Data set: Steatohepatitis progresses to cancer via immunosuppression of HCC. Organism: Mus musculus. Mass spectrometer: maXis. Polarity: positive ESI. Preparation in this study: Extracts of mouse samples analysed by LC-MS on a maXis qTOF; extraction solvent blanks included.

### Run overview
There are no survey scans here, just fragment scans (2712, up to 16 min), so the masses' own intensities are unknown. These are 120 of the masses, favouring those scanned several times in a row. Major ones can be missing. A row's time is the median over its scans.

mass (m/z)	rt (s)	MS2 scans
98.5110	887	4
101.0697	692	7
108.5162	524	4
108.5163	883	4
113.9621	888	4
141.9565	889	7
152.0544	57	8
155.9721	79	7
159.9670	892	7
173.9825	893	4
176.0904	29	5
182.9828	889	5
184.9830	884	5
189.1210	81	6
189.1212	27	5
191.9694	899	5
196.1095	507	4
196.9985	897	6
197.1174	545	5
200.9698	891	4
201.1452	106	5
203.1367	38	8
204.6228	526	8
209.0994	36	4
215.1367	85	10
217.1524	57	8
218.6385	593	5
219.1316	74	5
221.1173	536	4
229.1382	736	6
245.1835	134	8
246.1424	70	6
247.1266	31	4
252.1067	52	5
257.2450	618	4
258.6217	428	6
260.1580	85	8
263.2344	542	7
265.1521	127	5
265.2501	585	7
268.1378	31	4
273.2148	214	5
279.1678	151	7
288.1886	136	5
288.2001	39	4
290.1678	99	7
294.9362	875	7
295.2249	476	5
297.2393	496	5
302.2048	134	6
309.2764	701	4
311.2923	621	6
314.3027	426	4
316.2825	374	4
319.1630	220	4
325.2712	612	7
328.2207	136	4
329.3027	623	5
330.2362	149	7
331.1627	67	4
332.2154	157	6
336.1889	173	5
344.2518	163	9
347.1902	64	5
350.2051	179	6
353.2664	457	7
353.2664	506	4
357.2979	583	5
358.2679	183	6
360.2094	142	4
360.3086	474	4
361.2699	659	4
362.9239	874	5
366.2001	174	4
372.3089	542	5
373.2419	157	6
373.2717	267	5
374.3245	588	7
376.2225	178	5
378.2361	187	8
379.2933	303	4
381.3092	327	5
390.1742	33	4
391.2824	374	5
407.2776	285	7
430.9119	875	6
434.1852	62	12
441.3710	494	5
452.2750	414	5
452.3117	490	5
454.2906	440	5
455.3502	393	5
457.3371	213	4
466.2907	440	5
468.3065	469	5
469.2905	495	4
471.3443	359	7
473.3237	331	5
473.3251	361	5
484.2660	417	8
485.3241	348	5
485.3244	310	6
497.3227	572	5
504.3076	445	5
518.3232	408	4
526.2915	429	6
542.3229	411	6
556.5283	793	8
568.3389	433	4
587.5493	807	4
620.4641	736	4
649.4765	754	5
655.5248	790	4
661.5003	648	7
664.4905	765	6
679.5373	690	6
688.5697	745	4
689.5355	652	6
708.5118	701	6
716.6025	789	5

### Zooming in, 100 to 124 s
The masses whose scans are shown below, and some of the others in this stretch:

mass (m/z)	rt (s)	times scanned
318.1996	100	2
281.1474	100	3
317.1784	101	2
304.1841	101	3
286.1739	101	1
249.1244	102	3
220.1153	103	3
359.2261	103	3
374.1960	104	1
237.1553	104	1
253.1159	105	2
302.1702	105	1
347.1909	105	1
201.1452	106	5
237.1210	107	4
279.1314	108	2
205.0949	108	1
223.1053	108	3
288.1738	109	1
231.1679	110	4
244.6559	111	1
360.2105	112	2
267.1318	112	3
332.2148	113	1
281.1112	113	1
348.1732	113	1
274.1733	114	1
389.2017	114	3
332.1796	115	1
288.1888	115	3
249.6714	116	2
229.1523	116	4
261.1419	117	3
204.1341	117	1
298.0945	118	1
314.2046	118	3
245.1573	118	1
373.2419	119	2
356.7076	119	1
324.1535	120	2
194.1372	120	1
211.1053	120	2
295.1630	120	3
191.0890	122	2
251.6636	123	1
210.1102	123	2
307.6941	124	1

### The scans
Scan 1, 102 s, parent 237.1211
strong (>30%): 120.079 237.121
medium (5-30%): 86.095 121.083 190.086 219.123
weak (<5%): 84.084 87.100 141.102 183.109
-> C12H17N2O3+; most likely C12H16N2O3 as [M+H]+. No structure assigned. Class: Carboxylic acids and derivatives.
Peaks: 237.121: C12H17N2O3+ (precursor) | 190.086: C11H12NO2+ | 120.079: C8H10N+ | 86.095: C5H12N+

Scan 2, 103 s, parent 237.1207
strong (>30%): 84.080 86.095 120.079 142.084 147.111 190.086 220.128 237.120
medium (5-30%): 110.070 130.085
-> C12H17N2O3+; most likely C12H16N2O3 as [M+H]+. No structure assigned. Class: Carboxylic acids and derivatives. This scan alone may not settle the call.
Peaks: 237.120: C12H17N2O3+ (precursor) | 190.086: C11H12NO2+ | 142.084: C7H12NO2+ | 130.085: C6H12NO2+ | 120.079: C8H10N+ | 86.095: C5H12N+ | 84.080: C5H10N+

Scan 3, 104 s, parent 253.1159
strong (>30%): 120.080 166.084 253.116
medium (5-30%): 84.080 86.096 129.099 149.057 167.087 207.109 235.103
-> [M+H]+ of C12H16N2O4; probably Ser-phe, NC(CO)C(=O)NC(Cc1ccccc1)C(=O)O or a near isomer. Class: Carboxylic acids and derivatives.
Peaks: 253.116: C12H17N2O4+ (precursor) | 166.084: C9H12NO2+ | 149.057: C9H9O2+ | 120.080: C8H10N+ | 86.096: C5H12N+ | 84.080: C5H10N+

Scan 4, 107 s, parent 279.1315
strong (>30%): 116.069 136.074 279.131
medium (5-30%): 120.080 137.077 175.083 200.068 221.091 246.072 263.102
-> C14H18N2O4, [M+H]+: tyrosyl-proline or an isomer (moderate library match). O=C(C(N)Cc1ccc(O)cc1)N1CCCC1C(=O)O. Belongs to Organic acids and derivatives / Carboxylic acids and derivatives.
Peaks: 279.131: C14H19N2O4+ (precursor) | 136.074: C8H10NO+ | 120.080: C8H10N+ | 116.069: C5H10NO2+

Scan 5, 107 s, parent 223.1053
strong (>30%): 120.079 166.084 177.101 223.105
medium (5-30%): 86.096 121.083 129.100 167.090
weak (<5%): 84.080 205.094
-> [M+H]+ of C11H14N2O3: Glycyl-phenylalanine, NCC(=O)NC(Cc1ccccc1)C(=O)O, or an isomer much like it. Class: Carboxylic acids and derivatives.
Peaks: 223.105: C11H15N2O3+ (precursor) | 205.094: C11H13N2O2+ | 177.101: C10H13N2O+ | 166.084: C9H12NO2+ | 120.079: C8H10N+ | 86.096: C5H12N+ | 84.080: C5H10N+

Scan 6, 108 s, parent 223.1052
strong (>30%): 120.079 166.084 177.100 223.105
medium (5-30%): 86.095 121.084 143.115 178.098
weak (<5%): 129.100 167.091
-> [M+H]+ of C11H14N2O3: Glycyl-phenylalanine, NCC(=O)NC(Cc1ccccc1)C(=O)O, or an isomer much like it. Class: Carboxylic acids and derivatives.
Peaks: 223.105: C11H15N2O3+ (precursor) | 177.100: C10H13N2O+ | 166.084: C9H12NO2+ | 120.079: C8H10N+ | 86.095: C5H12N+

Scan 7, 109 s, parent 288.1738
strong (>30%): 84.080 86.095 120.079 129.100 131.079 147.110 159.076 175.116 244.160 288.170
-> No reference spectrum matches. Formula candidates: C13H26N3O2S+ 0.14. Low-mass fragments fit 147.110 C6H15N2O2+, 86.095 C5H12N+, 84.080 C5H10N+.

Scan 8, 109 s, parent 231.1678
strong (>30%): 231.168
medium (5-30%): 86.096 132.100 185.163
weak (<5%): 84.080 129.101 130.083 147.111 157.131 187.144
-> C11H23N2O3+; most likely C11H22N2O3 as [M+H]+. No structure assigned. Class: Carboxylic acids and derivatives.
Peaks: 231.168: C11H23N2O3+ (precursor) | 187.144: C9H19N2O2+ | 185.163: C10H21N2O+ | 157.131: C8H17N2O+ | 147.111: C6H15N2O2+ | 132.100: C6H14NO2+ | 129.101: C6H13N2O+ | 86.096: C5H12N+ | 84.080: C5H10N+

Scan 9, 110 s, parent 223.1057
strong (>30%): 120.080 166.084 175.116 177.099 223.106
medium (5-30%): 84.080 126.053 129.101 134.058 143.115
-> [M+H]+ of C11H14N2O3: Glycyl-phenylalanine, NCC(=O)NC(Cc1ccccc1)C(=O)O, or an isomer much like it. Class: Carboxylic acids and derivatives.
Peaks: 223.106: C11H15N2O3+ (precursor) | 177.099: C10H13N2O+ | 166.084: C9H12NO2+ | 134.058: C8H8NO+ | 126.053: C6H8NO2+ | 120.080: C8H10N+ | 84.080: C5H10N+

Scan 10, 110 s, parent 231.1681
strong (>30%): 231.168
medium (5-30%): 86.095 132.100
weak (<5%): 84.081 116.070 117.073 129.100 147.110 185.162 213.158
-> C11H23N2O3+; most likely C11H22N2O3 as [M+H]+. No structure assigned. Class: Carboxylic acids and derivatives.
Candidates for C11H22N2O3 [M+H]+, with the chance of each: 0.07 Valylleucine, CC(C)CC(NC(=O)C(N)C(C)C)C(=O)O | 0.07 ValylIsoleucine, CCC(C)C(NC(=O)C(N)C(C)C)C(=O)O | 0.05 Leucylvaline, CC(C)CC(N)C(=O)NC(C(=O)O)C(C)C | 0.03 CCCCNCC(=O)NC(C(=O)O)C(C)C | 0.03 2-(5-aminopentanoylamino)-4-methylpentanoic acid, CC(C)CC(NC(=O)CCCCN)C(=O)O | 0.75 not listed
Peaks: 231.168: C11H23N2O3+ (precursor) | 213.158: C11H21N2O2+ | 185.162: C10H21N2O+ | 132.100: C6H14NO2+ | 129.100: C6H13N2O+ | 116.070: C5H10NO2+ | 86.095: C5H12N+ | 84.081: C5H10N+

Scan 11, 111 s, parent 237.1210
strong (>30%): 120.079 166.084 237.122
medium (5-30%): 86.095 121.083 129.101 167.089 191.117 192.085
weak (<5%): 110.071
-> C12H17N2O3+; most likely C12H16N2O3 as [M+H]+. No structure assigned. Class: Carboxylic acids and derivatives.
Candidates for C12H16N2O3 [M+H]+, with the chance of each: 0.26 Ala-phe, CC(N)C(=O)NC(Cc1ccccc1)C(=O)O | 0.05 beta-Ala-Phe, NCCC(=O)NC(Cc1ccccc1)C(=O)O | 0.03 2-[[2-(methylamino)acetyl]amino]-3-phenylpropanoic acid, CNCC(=O)NC(Cc1ccccc1)C(=O)O (in silico) | 0.66 not listed
Peaks: 237.122: C12H17N2O3+ (precursor) | 191.117: C11H15N2O+ | 166.084: C9H12NO2+ | 129.101: C6H13N2O+ | 120.079: C8H10N+ | 86.095: C5H12N+

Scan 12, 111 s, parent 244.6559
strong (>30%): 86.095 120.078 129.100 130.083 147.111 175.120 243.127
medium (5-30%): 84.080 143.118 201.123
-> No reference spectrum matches. No formula scored well.

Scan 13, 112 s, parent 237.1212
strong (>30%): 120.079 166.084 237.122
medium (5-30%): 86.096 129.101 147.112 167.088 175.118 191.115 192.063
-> C12H17N2O3+; most likely C12H16N2O3 as [M+H]+. No structure assigned. Class: Carboxylic acids and derivatives.
Candidates for C12H16N2O3 [M+H]+, with the chance of each: 0.26 Ala-phe, CC(N)C(=O)NC(Cc1ccccc1)C(=O)O | 0.05 beta-Ala-Phe, NCCC(=O)NC(Cc1ccccc1)C(=O)O | 0.03 2-[[2-(methylamino)acetyl]amino]-3-phenylpropanoic acid, CNCC(=O)NC(Cc1ccccc1)C(=O)O (in silico) | 0.66 not listed
Peaks: 237.122: C12H17N2O3+ (precursor) | 192.063: C10H10NO3+ | 191.115: C11H15N2O+ | 166.084: C9H12NO2+ | 129.101: C6H13N2O+ | 120.079: C8H10N+ | 86.096: C5H12N+

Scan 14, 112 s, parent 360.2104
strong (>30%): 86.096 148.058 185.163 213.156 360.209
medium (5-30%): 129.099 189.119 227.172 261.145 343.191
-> C16H30N3O6+; most likely C16H29N3O6 as [M+H]+. No structure assigned.
Candidates for C16H29N3O6 [M+H]+, with the chance of each: 0.19 Leu-Val-Glu, CC(C)CC(N)C(=O)NC(C(=O)NC(CCC(=O)O)C(=O)O)C(C)C | 0.11 Val-Leu-Glu, CC(C)CC(NC(=O)C(N)C(C)C)C(=O)NC(CCC(=O)O)C(=O)O | 0.09 Ile-Val-Glu, CCC(C)C(N)C(=O)NC(C(=O)NC(CCC(=O)O)C(=O)O)C(C)C | 0.07 Val-Ile-Glu, CCC(C)C(NC(=O)C(N)C(C)C)C(=O)NC(CCC(=O)O)C(=O)O | 0.54 not listed
Peaks: 360.209: C16H30N3O6+ (precursor) | 227.172: C12H23N2O2+ | 213.156: C11H21N2O2+ | 185.163: C10H21N2O+ | 148.058: C5H10NO4+ | 129.099: C6H13N2O+ | 86.096: C5H12N+

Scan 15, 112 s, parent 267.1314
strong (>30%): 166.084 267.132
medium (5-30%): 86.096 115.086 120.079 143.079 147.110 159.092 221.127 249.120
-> Tentatively H-Thr-Phe-OH, CC(O)C(N)C(=O)NC(Cc1ccccc1)C(=O)O or a related isomer (C13H18N2O4, [M+H]+). Class: Carboxylic acids and derivatives.
Candidates for C13H18N2O4 [M+H]+, with the chance of each: 0.28 H-Thr-Phe-OH, CC(O)C(N)C(=O)NC(Cc1ccccc1)C(=O)O | 0.72 not listed
Peaks: 267.132: C13H19N2O4+ (precursor) | 249.120: C13H17N2O3+ | 221.127: C12H17N2O2+ | 166.084: C9H12NO2+ | 159.092: C10H11N2+ | 147.110: C6H15N2O2+ | 143.079: C6H11N2O2+ | 120.079: C8H10N+ | 115.086: C5H11N2O+ | 86.096: C5H12N+

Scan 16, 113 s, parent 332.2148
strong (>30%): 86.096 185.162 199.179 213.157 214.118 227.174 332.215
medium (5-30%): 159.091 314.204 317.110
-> C15H30N3O5+; most likely C15H29N3O5 as [M+H]+. No structure assigned. Class: Polypeptides. This scan alone may not settle the call.
Candidates for C15H29N3O5 [M+H]+, with the chance of each: 0.21 Ile-Val-Thr, CCC(C)C(N)C(=O)NC(C(=O)NC(C(=O)O)C(C)O)C(C)C | 0.17 Leu-Val-Thr, CC(C)CC(N)C(=O)NC(C(=O)NC(C(=O)O)C(C)O)C(C)C | 0.62 not listed
Peaks: 332.215: C15H30N3O5+ (precursor) | 314.204: C15H28N3O4+ | 227.174: C12H23N2O2+ | 213.157: C11H21N2O2+ | 199.179: C11H23N2O+ | 185.162: C10H21N2O+ | 159.091: C10H11N2+ | 86.096: C5H12N+

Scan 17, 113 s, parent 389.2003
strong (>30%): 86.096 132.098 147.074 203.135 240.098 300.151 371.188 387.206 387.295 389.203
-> C16H29N4O7+; most likely C16H28N4O7 as [M+H]+. No structure assigned. This scan alone may not settle the call.
Peaks: 389.203: C16H29N4O7+ (precursor) | 371.188: C16H27N4O6+ | 300.151: C13H22N3O5+ | 147.074: C5H11N2O3+ | 86.096: C5H12N+

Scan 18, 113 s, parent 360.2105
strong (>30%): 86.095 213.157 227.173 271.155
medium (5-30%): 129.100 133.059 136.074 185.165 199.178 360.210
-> C16H30N3O6+; most likely C16H29N3O6 as [M+H]+. No structure assigned. This scan alone may not settle the call.
Candidates for C16H29N3O6 [M+H]+, with the chance of each: 0.09 Leu-Val-Glu, CC(C)CC(N)C(=O)NC(C(=O)NC(CCC(=O)O)C(=O)O)C(C)C | 0.09 Ile-Val-Glu, CCC(C)C(N)C(=O)NC(C(=O)NC(CCC(=O)O)C(=O)O)C(C)C | 0.06 Val-Ile-Glu, CCC(C)C(NC(=O)C(N)C(C)C)C(=O)NC(CCC(=O)O)C(=O)O | 0.06 Val-Leu-Glu, CC(C)CC(NC(=O)C(N)C(C)C)C(=O)NC(CCC(=O)O)C(=O)O | 0.70 not listed
Peaks: 360.210: C16H30N3O6+ (precursor) | 227.173: C12H23N2O2+ | 213.157: C11H21N2O2+ | 199.178: C11H23N2O+ | 185.165: C10H21N2O+ | 136.074: C8H10NO+ | 133.059: C4H9N2O3+ | 129.100: C6H13N2O+ | 86.095: C5H12N+

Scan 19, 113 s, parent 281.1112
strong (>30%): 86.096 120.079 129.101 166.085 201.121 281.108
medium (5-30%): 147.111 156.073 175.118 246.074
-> [M+H]+ of C13H16N2O5: Asp-Phe, NC(CC(=O)O)C(=O)NC(Cc1ccccc1)C(=O)O, or an isomer much like it.
Peaks: 281.108: C13H17N2O5+ (precursor) | 246.074: C13H12NO4+ | 166.085: C9H12NO2+ | 129.101: C6H13N2O+ | 120.079: C8H10N+ | 86.096: C5H12N+

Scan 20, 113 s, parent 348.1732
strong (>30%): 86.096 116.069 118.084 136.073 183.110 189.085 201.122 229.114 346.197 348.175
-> C14H26N3O7+; most likely C14H25N3O7 as [M+H]+. No structure assigned.
Peaks: 348.175: C14H26N3O7+ (precursor) | 229.114: C10H17N2O4+ | 201.122: C9H17N2O3+ | 189.085: C7H13N2O4+ | 183.110: C9H15N2O2+ | 136.073: C8H10NO+ | 118.084: C5H12NO2+ | 116.069: C5H10NO2+ | 86.096: C5H12N+

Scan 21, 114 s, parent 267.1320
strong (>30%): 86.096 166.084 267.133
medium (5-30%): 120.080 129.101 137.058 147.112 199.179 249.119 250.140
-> Best ion formula, uncertain: C13H19N2O4+.
Peaks: 267.133: C13H19N2O4+ (precursor) | 249.119: C13H17N2O3+ | 166.084: C9H12NO2+ | 147.112: C6H15N2O2+ | 137.058: C8H9O2+ | 129.101: C6H13N2O+ | 120.080: C8H10N+ | 86.096: C5H12N+

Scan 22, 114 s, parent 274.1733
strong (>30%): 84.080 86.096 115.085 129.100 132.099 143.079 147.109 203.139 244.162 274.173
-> C12H24N3O4+; most likely C12H23N3O4 as [M+H]+. No structure assigned.
Peaks: 274.173: C12H24N3O4+ (precursor) | 244.162: C11H22N3O3+ | 203.139: C9H19N2O3+ | 143.079: C6H11N2O2+ | 129.100: C6H13N2O+ | 115.085: C5H11N2O+ | 86.096: C5H12N+ | 84.080: C5H10N+

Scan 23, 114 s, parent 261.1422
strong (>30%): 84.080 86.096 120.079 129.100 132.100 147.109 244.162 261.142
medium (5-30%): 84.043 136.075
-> C11H21N2O5+; most likely C11H20N2O5 as [M+H]+. No structure assigned. Class: Carboxylic acids and derivatives.
Candidates for C11H20N2O5 [M+H]+, with the chance of each: 0.21 gamma-Glu-Ile, CCC(C)C(NC(=O)CCC(N)C(=O)O)C(=O)O | 0.08 gamma-Glutamylleucine, CC(C)CC(NC(=O)CCC(N)C(=O)O)C(=O)O | 0.71 not listed
Peaks: 261.142: C11H21N2O5+ (precursor) | 136.075: C8H10NO+ | 132.100: C6H14NO2+ | 129.100: C6H13N2O+ | 120.079: C8H10N+ | 86.096: C5H12N+ | 84.080: C5H10N+ | 84.043: C4H6NO+

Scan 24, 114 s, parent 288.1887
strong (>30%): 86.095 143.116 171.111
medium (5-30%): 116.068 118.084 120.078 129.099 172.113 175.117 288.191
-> C13H26N3O4+; most likely C13H25N3O4 as [M+H]+. No structure assigned.
Candidates for C13H25N3O4 [M+H]+, with the chance of each: 0.17 Gly-Ile-Val, CCC(C)C(NC(=O)CN)C(=O)NC(C(=O)O)C(C)C | 0.09 Gly-Leu-Val, CC(C)CC(NC(=O)CN)C(=O)NC(C(=O)O)C(C)C | 0.03 Gly-Val-Ile, CCC(C)C(NC(=O)C(NC(=O)CN)C(C)C)C(=O)O | 0.71 not listed
Peaks: 288.191: C13H26N3O4+ (precursor) | 171.111: C8H15N2O2+ | 143.116: C7H15N2O+ | 120.078: C8H10N+ | 118.084: C5H12NO2+ | 116.068: C5H10NO2+ | 86.095: C5H12N+

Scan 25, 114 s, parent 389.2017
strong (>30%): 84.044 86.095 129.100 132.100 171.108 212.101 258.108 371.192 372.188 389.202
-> C16H29N4O7+; most likely C16H28N4O7 as [M+H]+. No structure assigned.
Peaks: 389.202: C16H29N4O7+ (precursor) | 371.192: C16H27N4O6+ | 212.101: C9H14N3O3+ | 132.100: C6H14NO2+ | 129.100: C6H13N2O+ | 86.095: C5H12N+ | 84.044: C4H6NO+

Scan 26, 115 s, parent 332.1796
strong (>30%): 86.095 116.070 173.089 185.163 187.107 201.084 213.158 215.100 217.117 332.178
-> C14H26N3O6+; most likely C14H25N3O6 as [M+H]+. No structure assigned.
Peaks: 332.178: C14H26N3O6+ (precursor) | 217.117: C9H17N2O4+ | 215.100: C9H15N2O4+ | 213.158: C11H21N2O2+ | 201.084: C8H13N2O4+ | 187.107: C8H15N2O3+ | 185.163: C10H21N2O+ | 173.089: C7H13N2O3+ | 116.070: C5H10NO2+ | 86.095: C5H12N+

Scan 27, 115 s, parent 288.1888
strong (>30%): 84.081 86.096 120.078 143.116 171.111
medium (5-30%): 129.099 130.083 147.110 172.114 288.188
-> C13H26N3O4+; most likely C13H25N3O4 as [M+H]+. No structure assigned.
Candidates for C13H25N3O4 [M+H]+, with the chance of each: 0.06 Gly-Leu-Val, CC(C)CC(NC(=O)CN)C(=O)NC(C(=O)O)C(C)C | 0.04 Gly-Ile-Val, CCC(C)C(NC(=O)CN)C(=O)NC(C(=O)O)C(C)C | 0.90 not listed
Peaks: 288.188: C13H26N3O4+ (precursor) | 171.111: C8H15N2O2+ | 147.110: C6H15N2O2+ | 143.116: C7H15N2O+ | 129.099: C6H13N2O+ | 120.078: C8H10N+ | 86.096: C5H12N+ | 84.081: C5H10N+

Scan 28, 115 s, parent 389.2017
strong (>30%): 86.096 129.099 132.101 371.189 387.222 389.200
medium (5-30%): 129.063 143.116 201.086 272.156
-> C16H29N4O7+; most likely C16H28N4O7 as [M+H]+. No structure assigned. This scan alone may not settle the call.
Peaks: 389.200: C16H29N4O7+ (precursor) | 371.189: C16H27N4O6+ | 272.156: C12H22N3O4+ | 201.086: C8H13N2O4+ | 143.116: C7H15N2O+ | 132.101: C6H14NO2+ | 86.096: C5H12N+

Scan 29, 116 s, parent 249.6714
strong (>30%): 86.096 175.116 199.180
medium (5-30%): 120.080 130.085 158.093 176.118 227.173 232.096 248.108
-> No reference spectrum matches. No formula scored well.

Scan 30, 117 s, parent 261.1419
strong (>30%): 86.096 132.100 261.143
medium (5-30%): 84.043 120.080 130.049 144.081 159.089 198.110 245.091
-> [M+H]+ of C11H20N2O5; probably gamma-Glutamylleucine, CC(C)CC(NC(=O)CCC(N)C(=O)O)C(=O)O or a near isomer. Class: Carboxylic acids and derivatives.
Candidates for C11H20N2O5 [M+H]+, with the chance of each: 0.49 gamma-Glutamylleucine, CC(C)CC(NC(=O)CCC(N)C(=O)O)C(=O)O | 0.05 gamma-Glu-Ile, CCC(C)C(NC(=O)CCC(N)C(=O)O)C(=O)O | 0.46 not listed
Peaks: 261.143: C11H21N2O5+ (precursor) | 198.110: C10H16NO3+ | 159.089: C10H11N2+ | 144.081: C10H10N+ | 132.100: C6H14NO2+ | 130.049: C5H8NO3+ | 120.080: C8H10N+ | 86.096: C5H12N+ | 84.043: C4H6NO+

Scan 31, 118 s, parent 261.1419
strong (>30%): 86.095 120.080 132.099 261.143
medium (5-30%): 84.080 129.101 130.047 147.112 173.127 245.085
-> C11H21N2O5+; most likely C11H20N2O5 as [M+H]+. No structure assigned. Class: Carboxylic acids and derivatives.
Candidates for C11H20N2O5 [M+H]+, with the chance of each: 0.15 gamma-Glu-Ile, CCC(C)C(NC(=O)CCC(N)C(=O)O)C(=O)O | 0.05 gamma-Glutamylleucine, CC(C)CC(NC(=O)CCC(N)C(=O)O)C(=O)O | 0.80 not listed
Peaks: 261.143: C11H21N2O5+ (precursor) | 173.127: C8H17N2O2+ | 147.112: C6H15N2O2+ | 132.099: C6H14NO2+ | 130.047: C5H8NO3+ | 129.101: C6H13N2O+ | 120.080: C8H10N+ | 86.095: C5H12N+ | 84.080: C5H10N+

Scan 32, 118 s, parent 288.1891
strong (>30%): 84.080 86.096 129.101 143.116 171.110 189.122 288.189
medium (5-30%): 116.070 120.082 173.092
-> C13H26N3O4+; most likely C13H25N3O4 as [M+H]+. No structure assigned.
Candidates for C13H25N3O4 [M+H]+, with the chance of each: 0.24 Gly-Ile-Val, CCC(C)C(NC(=O)CN)C(=O)NC(C(=O)O)C(C)C | 0.08 Gly-Leu-Val, CC(C)CC(NC(=O)CN)C(=O)NC(C(=O)O)C(C)C | 0.68 not listed
Peaks: 288.189: C13H26N3O4+ (precursor) | 189.122: C8H17N2O3+ | 173.092: C7H13N2O3+ | 171.110: C8H15N2O2+ | 143.116: C7H15N2O+ | 129.101: C6H13N2O+ | 116.070: C5H10NO2+ | 86.096: C5H12N+ | 84.080: C5H10N+

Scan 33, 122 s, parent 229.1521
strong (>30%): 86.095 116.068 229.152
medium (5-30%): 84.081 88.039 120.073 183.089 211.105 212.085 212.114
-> Best ion formula, uncertain: C11H21N2O3+. Class: Carboxylic acids and derivatives.
Peaks: 229.152: C11H21N2O3+ (precursor) | 116.068: C5H10NO2+ | 88.039: C3H6NO2+ | 86.095: C5H12N+ | 84.081: C5H10N+

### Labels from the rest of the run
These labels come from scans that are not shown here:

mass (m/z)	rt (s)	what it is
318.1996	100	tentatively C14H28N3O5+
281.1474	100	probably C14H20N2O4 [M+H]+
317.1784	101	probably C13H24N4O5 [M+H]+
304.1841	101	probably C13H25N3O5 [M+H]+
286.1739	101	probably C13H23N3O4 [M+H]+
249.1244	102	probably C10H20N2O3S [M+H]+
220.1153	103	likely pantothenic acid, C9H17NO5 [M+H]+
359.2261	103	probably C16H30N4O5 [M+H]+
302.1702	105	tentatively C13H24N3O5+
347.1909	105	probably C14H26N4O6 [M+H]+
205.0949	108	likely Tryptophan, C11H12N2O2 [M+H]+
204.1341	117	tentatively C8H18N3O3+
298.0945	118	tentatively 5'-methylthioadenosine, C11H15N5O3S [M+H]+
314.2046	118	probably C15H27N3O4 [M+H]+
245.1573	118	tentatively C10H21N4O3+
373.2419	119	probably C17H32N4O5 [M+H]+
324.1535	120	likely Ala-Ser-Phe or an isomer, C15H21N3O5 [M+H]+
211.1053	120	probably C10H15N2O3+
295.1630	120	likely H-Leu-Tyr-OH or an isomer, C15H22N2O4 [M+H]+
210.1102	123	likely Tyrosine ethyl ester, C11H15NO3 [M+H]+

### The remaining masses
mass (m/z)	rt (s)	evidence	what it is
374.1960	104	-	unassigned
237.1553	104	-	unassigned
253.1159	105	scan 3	likely Ser-phe or an isomer, C12H16N2O4 [M+H]+
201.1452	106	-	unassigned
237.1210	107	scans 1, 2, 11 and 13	probably C12H16N2O3 [M+H]+
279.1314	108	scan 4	tentatively tyrosyl-proline or an isomer, C14H18N2O4 [M+H]+
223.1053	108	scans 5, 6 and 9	Glycyl-phenylalanine or an isomer, C11H14N2O3 [M+H]+
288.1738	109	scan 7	unassigned
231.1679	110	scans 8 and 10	probably C11H22N2O3 [M+H]+
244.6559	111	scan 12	unassigned
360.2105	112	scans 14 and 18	probably C16H29N3O6 [M+H]+
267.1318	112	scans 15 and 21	tentatively H-Thr-Phe-OH or an isomer, C13H18N2O4 [M+H]+
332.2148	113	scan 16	probably C15H29N3O5 [M+H]+
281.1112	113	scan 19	Asp-Phe or an isomer, C13H16N2O5 [M+H]+
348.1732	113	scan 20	probably C14H25N3O7 [M+H]+
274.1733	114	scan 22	probably C12H23N3O4 [M+H]+
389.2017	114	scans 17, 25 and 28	probably C16H28N4O7 [M+H]+
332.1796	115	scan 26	probably C14H25N3O6 [M+H]+
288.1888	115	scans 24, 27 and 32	probably C13H25N3O4 [M+H]+
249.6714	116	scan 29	unassigned
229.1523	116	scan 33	tentatively C11H21N2O3+
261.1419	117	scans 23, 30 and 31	likely gamma-Glutamylleucine or an isomer, C11H20N2O5 [M+H]+
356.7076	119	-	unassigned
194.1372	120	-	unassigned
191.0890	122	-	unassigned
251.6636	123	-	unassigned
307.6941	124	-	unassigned